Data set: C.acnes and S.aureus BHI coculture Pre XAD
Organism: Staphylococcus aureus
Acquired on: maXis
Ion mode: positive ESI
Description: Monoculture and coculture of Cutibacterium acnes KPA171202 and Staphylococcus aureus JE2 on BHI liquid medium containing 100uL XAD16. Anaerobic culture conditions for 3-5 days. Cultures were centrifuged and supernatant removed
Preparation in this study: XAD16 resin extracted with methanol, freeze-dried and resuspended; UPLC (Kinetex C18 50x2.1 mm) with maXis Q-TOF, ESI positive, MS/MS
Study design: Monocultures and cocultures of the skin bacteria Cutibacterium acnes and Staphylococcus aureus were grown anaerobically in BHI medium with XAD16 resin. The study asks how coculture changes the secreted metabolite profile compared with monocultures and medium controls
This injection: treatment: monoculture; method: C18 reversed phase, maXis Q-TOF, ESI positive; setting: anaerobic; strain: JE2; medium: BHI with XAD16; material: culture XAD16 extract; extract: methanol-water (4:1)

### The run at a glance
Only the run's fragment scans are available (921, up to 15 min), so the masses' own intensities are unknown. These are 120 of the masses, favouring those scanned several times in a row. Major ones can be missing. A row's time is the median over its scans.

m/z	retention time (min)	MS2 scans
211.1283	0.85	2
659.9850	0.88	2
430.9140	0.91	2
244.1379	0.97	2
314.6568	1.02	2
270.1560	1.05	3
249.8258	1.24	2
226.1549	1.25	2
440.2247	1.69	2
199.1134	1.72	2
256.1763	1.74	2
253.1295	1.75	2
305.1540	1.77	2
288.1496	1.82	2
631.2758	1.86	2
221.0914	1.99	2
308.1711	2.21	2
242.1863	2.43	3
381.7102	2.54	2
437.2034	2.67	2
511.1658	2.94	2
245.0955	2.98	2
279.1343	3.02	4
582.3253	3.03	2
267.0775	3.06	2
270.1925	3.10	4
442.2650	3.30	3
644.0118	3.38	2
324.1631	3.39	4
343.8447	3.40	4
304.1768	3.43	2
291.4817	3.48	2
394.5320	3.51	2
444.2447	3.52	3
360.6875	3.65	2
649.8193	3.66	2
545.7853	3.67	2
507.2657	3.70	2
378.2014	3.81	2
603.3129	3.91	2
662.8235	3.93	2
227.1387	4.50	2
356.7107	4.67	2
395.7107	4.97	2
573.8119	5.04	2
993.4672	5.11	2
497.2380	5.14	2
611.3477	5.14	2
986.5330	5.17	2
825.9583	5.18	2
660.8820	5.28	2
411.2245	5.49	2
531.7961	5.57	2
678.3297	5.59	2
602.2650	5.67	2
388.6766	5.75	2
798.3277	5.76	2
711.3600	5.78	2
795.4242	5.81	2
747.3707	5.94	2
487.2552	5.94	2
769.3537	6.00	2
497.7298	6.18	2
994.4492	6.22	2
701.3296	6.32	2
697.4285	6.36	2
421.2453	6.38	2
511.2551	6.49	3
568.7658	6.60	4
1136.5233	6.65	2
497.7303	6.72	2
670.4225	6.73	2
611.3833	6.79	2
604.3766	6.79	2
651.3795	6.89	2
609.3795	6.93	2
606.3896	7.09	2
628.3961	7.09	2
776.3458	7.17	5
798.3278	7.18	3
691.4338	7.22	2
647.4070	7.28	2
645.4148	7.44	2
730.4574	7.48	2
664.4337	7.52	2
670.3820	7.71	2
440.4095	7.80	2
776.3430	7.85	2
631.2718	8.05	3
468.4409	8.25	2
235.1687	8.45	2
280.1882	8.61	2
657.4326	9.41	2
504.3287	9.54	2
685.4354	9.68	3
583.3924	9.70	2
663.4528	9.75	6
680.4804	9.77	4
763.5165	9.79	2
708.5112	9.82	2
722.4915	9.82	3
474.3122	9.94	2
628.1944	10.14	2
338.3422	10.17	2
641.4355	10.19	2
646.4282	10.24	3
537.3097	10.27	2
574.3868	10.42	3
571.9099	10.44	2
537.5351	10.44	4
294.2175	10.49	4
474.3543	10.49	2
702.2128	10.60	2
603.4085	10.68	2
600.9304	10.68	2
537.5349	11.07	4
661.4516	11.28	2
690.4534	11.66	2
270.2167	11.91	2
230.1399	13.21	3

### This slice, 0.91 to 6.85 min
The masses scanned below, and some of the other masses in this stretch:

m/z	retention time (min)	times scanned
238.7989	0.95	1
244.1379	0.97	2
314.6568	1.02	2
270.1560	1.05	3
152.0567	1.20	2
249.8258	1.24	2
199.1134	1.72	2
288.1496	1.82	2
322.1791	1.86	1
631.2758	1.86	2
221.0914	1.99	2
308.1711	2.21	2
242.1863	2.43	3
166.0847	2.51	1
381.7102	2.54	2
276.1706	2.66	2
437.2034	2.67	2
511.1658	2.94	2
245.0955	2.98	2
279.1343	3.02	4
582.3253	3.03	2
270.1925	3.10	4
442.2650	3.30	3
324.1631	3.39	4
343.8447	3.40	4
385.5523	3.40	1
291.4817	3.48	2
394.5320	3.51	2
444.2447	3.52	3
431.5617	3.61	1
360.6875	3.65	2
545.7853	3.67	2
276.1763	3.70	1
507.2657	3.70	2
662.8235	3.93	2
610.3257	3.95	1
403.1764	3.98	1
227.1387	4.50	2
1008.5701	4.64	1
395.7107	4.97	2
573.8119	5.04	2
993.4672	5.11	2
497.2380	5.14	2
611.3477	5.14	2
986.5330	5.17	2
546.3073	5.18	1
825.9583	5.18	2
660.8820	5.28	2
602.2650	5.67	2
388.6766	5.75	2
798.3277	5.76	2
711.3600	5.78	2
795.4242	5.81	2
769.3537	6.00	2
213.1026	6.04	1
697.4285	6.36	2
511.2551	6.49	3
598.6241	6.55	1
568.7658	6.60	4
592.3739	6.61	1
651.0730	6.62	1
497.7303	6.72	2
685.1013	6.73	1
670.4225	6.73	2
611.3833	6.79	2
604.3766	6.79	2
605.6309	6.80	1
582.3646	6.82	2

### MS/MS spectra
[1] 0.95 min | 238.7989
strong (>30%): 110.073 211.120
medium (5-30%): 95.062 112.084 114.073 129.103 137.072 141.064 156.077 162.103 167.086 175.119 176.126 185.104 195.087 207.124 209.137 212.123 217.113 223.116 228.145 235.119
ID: No confident match or formula.

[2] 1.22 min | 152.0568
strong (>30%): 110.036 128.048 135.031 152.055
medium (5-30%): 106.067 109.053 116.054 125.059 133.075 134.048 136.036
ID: The ion is C5H6N5O+. May be an in-source fragment.

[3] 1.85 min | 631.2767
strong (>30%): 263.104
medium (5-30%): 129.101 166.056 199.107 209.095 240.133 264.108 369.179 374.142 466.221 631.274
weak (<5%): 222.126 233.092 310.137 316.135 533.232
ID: Ion C26H43N6O10S+, likely [M+H]+ of C26H42N6O10S; structure open. Class: Polypeptides.
Structure candidates for C26H42N6O10S [M+H]+, most likely first:
- CS(=O)CCC(NC(=O)C1CCCN1C(=O)C(CCC(=O)O)NC(=O)C(CCCCN)NC(=O)C1CCC(=O)N1)C(=O)O (in silico) 0.23
- something else 0.77
Peaks:
- 631.274: C26H43N6O10S+ precursor
- 466.221: C19H36N3O8S+
- 374.142: C20H24NO4S+
- 310.137: C18H20N3S+
- 263.104: C14H11N6+
- 240.133: C11H18N3O3+
- 233.092: C12H13N2O3+
- 209.095: C7H17N2O3S+

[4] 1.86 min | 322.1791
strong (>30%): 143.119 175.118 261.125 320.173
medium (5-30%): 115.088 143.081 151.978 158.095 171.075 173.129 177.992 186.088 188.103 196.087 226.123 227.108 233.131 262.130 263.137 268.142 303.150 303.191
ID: Fragments with one fitting formula: 143.081 C6H11N2O2+.

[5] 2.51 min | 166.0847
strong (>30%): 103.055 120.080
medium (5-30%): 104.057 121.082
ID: Precursor loses CH2O2 to 120.080. Fragments with one fitting formula: 120.080 C8H10N+. Commonly read as 120.080 (phenylalanine immonium), though other structures fit.

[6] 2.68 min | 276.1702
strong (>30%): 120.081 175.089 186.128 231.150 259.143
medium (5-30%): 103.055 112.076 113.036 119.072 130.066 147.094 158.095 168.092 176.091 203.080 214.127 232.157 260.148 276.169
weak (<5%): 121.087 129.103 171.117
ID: Precursor loses NH3 to 259.143. Fragments with one fitting formula: 120.081 C8H10N+, 112.076 C6H10NO+, 103.055 C8H7+. Commonly read as 120.081 (phenylalanine immonium), though other structures fit.

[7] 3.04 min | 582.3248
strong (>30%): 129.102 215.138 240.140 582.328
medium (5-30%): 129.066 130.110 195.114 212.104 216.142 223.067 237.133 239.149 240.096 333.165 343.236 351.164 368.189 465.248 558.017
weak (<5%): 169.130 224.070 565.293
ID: Fragments with one fitting formula: 129.102 C6H13N2O+, 129.066 C5H9N2O2+.

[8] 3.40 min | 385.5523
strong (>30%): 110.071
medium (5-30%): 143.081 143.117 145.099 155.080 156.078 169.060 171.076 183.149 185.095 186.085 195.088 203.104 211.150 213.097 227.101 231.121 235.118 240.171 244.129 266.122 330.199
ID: Fragments with one fitting formula: 171.076 C7H11N2O3+, 169.060 C7H9N2O3+, 143.081 C6H11N2O2+, 110.071 C5H8N3+. Commonly read as 110.071 (histidine immonium), though other structures fit.

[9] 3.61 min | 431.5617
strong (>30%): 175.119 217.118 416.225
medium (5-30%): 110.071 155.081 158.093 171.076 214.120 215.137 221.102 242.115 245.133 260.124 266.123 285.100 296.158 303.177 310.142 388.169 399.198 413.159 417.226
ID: Fragments with one fitting formula: 171.076 C7H11N2O3+, 155.081 C7H11N2O2+.

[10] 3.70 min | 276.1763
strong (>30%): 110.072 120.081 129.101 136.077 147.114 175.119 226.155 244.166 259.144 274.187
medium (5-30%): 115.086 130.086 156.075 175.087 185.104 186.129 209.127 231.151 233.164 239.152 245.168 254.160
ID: Fragments with one fitting formula: 120.081 C8H10N+. Commonly read as 120.081 (phenylalanine immonium), though other structures fit.

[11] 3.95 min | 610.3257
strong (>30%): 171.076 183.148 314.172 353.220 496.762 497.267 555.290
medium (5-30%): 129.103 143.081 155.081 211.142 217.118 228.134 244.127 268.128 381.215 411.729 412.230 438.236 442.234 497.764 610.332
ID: Fragments with one fitting formula: 171.076 C7H11N2O3+, 143.081 C6H11N2O2+, 129.103 C6H13N2O+.

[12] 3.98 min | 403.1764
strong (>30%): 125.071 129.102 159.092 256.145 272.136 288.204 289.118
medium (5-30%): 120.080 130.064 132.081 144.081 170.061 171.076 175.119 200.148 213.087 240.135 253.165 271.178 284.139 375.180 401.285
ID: Fragments with one fitting formula: 171.076 C7H11N2O3+, 144.081 C10H10N+, 132.081 C9H10N+, 129.102 C6H13N2O+.

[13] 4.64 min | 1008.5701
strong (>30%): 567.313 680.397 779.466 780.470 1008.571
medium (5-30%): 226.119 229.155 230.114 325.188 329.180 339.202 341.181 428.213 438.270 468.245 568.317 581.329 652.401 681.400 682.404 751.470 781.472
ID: [M+H]+ of C46H77N11O14; a weak lead is CCC(C)C(NC(=O)C(CCC(=O)O)NC(=O)C(CC(C)C)NC(=O)C(CCC(N)=O)NC(=O)C1CCCN1C(=O)C(N)C(C)C)C(=O)NC(C(=O)N1CCCC1C(=O)NC(CC(N)=O)C(=O)O)C(C)C or something close to it.
Peaks:
- 1008.571: C46H78N11O14+ precursor
- 229.155: C11H21N2O3+
- 226.119: C10H16N3O3+

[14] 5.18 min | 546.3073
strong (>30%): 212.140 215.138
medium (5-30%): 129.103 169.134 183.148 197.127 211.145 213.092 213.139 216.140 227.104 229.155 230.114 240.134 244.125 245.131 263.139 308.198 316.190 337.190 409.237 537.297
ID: Fragments with one fitting formula: 169.134 C9H17N2O+.

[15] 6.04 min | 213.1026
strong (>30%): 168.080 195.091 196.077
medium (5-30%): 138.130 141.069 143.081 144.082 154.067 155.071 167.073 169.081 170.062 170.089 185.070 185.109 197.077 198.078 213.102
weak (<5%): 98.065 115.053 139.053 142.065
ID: Ion formula probably C13H13N2O+. This spectrum alone may not be enough to confirm it.
Peaks:
- 213.102: C13H13N2O+ precursor
- 198.078: C12H10N2O+•
- 195.091: C13H11N2+ (loss of H2O)
- 185.070: C11H9N2O+ (loss of C2H4)
- 168.080: C12H10N+ (loss of CH3NO)
- 167.073: C12H9N+•
- 142.065: C10H8N+ (loss of C3H5NO)
- 141.069: C11H9+ (loss of C2H4N2O)
- 139.053: C11H7+ (loss of C2H6N2O)

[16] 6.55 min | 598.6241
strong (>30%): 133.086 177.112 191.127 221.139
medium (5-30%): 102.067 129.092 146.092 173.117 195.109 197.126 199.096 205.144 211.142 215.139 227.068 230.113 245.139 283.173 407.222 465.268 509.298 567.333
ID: Fragments with one fitting formula: 173.117 C9H17O3+, 133.086 C6H13O3+. Commonly read as 133.086 (polyethylene glycol unit), though other structures fit.

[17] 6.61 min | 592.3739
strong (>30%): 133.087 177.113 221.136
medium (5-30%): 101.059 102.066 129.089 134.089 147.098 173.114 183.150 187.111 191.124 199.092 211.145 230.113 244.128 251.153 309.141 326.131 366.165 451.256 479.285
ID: Fragments with one fitting formula: 102.066 C3H8N3O+.

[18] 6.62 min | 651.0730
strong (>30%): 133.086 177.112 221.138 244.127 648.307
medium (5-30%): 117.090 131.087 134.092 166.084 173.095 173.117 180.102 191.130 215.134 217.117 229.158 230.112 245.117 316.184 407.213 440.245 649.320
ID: Fragments with one fitting formula: 173.117 C9H17O3+, 133.086 C6H13O3+. Commonly read as 133.086 (polyethylene glycol unit), though other structures fit.

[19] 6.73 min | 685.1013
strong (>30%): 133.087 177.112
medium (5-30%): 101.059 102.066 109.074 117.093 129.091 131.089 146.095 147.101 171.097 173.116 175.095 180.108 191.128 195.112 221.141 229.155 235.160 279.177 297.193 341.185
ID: Fragments with one fitting formula: 133.087 C6H13O3+, 129.091 C7H13O2+. Commonly read as 133.087 (polyethylene glycol unit), though other structures fit.

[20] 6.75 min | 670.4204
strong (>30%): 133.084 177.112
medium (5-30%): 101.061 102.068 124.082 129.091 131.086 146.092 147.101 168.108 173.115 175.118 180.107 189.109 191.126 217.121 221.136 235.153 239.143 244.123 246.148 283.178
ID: Fragments with one fitting formula: 131.086 C10H11+.

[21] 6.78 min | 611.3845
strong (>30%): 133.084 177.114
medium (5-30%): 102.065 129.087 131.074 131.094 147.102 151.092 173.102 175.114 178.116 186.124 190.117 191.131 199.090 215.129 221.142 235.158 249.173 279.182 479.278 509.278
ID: Ion formula probably C30H59O10S+. A better scan would help confirm this. Much of the strong signal is not assigned to this ion.

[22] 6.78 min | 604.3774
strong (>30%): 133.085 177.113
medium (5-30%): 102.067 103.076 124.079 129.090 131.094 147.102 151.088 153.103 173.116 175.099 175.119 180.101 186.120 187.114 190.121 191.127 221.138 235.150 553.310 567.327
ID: Fragments with one fitting formula: 103.076 C5H11O2+.

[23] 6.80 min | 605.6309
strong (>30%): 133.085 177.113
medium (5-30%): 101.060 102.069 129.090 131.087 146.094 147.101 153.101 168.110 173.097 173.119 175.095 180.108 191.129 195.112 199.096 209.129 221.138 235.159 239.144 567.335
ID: Fragments with one fitting formula: 101.060 C5H9O2+.

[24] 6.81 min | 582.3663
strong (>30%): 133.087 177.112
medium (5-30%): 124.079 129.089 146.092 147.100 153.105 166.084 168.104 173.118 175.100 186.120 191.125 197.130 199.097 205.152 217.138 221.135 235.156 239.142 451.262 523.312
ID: Fragments with one fitting formula: 146.092 C5H12N3O2+.

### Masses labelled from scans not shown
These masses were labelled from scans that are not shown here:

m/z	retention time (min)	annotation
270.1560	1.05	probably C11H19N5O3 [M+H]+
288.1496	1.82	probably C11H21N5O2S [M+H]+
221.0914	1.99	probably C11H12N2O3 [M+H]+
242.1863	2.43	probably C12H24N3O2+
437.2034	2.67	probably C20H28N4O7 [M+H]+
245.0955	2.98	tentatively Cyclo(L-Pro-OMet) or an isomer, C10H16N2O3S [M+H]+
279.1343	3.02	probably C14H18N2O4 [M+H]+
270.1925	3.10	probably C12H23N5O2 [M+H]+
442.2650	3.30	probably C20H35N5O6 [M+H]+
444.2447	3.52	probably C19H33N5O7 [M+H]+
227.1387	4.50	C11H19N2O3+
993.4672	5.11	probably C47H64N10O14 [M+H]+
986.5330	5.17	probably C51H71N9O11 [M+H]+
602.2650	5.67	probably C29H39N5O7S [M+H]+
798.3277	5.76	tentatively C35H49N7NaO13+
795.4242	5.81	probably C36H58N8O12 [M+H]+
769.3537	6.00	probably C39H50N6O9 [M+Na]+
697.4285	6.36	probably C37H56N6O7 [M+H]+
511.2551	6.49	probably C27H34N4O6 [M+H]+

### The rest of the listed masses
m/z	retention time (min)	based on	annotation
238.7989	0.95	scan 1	not assigned
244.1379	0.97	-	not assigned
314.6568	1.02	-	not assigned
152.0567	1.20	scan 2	probably C5H6N5O+
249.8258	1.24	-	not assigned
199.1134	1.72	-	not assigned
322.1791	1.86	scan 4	not assigned
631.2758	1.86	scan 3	probably C26H42N6O10S [M+H]+
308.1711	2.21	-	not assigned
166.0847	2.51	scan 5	not assigned
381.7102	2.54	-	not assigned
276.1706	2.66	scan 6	not assigned
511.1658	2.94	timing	probably [2M+Na]+ of the molecule that gives 245.0955 (tentatively Cyclo(L-Pro-OMet) or an isomer)
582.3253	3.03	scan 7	not assigned
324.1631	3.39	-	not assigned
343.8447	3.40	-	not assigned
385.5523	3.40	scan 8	not assigned
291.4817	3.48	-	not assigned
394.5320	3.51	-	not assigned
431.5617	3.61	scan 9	not assigned
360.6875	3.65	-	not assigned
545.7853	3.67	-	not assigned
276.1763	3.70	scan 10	not assigned
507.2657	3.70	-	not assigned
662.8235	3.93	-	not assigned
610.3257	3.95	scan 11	not assigned
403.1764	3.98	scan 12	not assigned
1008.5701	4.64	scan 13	tentatively CCC(C)C(NC(=O)C(CCC(=O)O)NC(=O)C(CC(C)C)NC(=O)C(CCC(N)=O)NC(=O)C1CCCN1C(=O)C(N)C(C)C)C(=O)NC(C(=O)N1CCCC1C(=O)NC(CC(N)=O)C(=O)O)C(C)C or an isomer, C46H77N11O14 [M+H]+
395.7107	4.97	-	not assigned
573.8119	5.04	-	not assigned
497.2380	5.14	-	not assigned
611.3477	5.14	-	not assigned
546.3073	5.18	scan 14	not assigned
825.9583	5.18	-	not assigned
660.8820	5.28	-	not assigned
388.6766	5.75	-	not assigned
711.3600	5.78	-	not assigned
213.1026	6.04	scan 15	tentatively C13H13N2O+
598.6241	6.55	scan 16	not assigned
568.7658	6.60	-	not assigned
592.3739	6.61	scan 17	not assigned
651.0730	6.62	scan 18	not assigned
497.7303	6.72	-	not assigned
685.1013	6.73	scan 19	not assigned
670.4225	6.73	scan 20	not assigned
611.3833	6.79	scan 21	tentatively C30H59O10S+ (the spectrum may be mixed)
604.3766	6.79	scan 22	not assigned
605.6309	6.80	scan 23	not assigned
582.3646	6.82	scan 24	not assigned

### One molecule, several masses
- At 2.98 min, 2 masses probably come from one molecule, tentatively Cyclo(L-Pro-OMet) or an isomer (C10H16N2O3S): 245.0955 [M+H]+ and 511.1658 [2M+Na]+.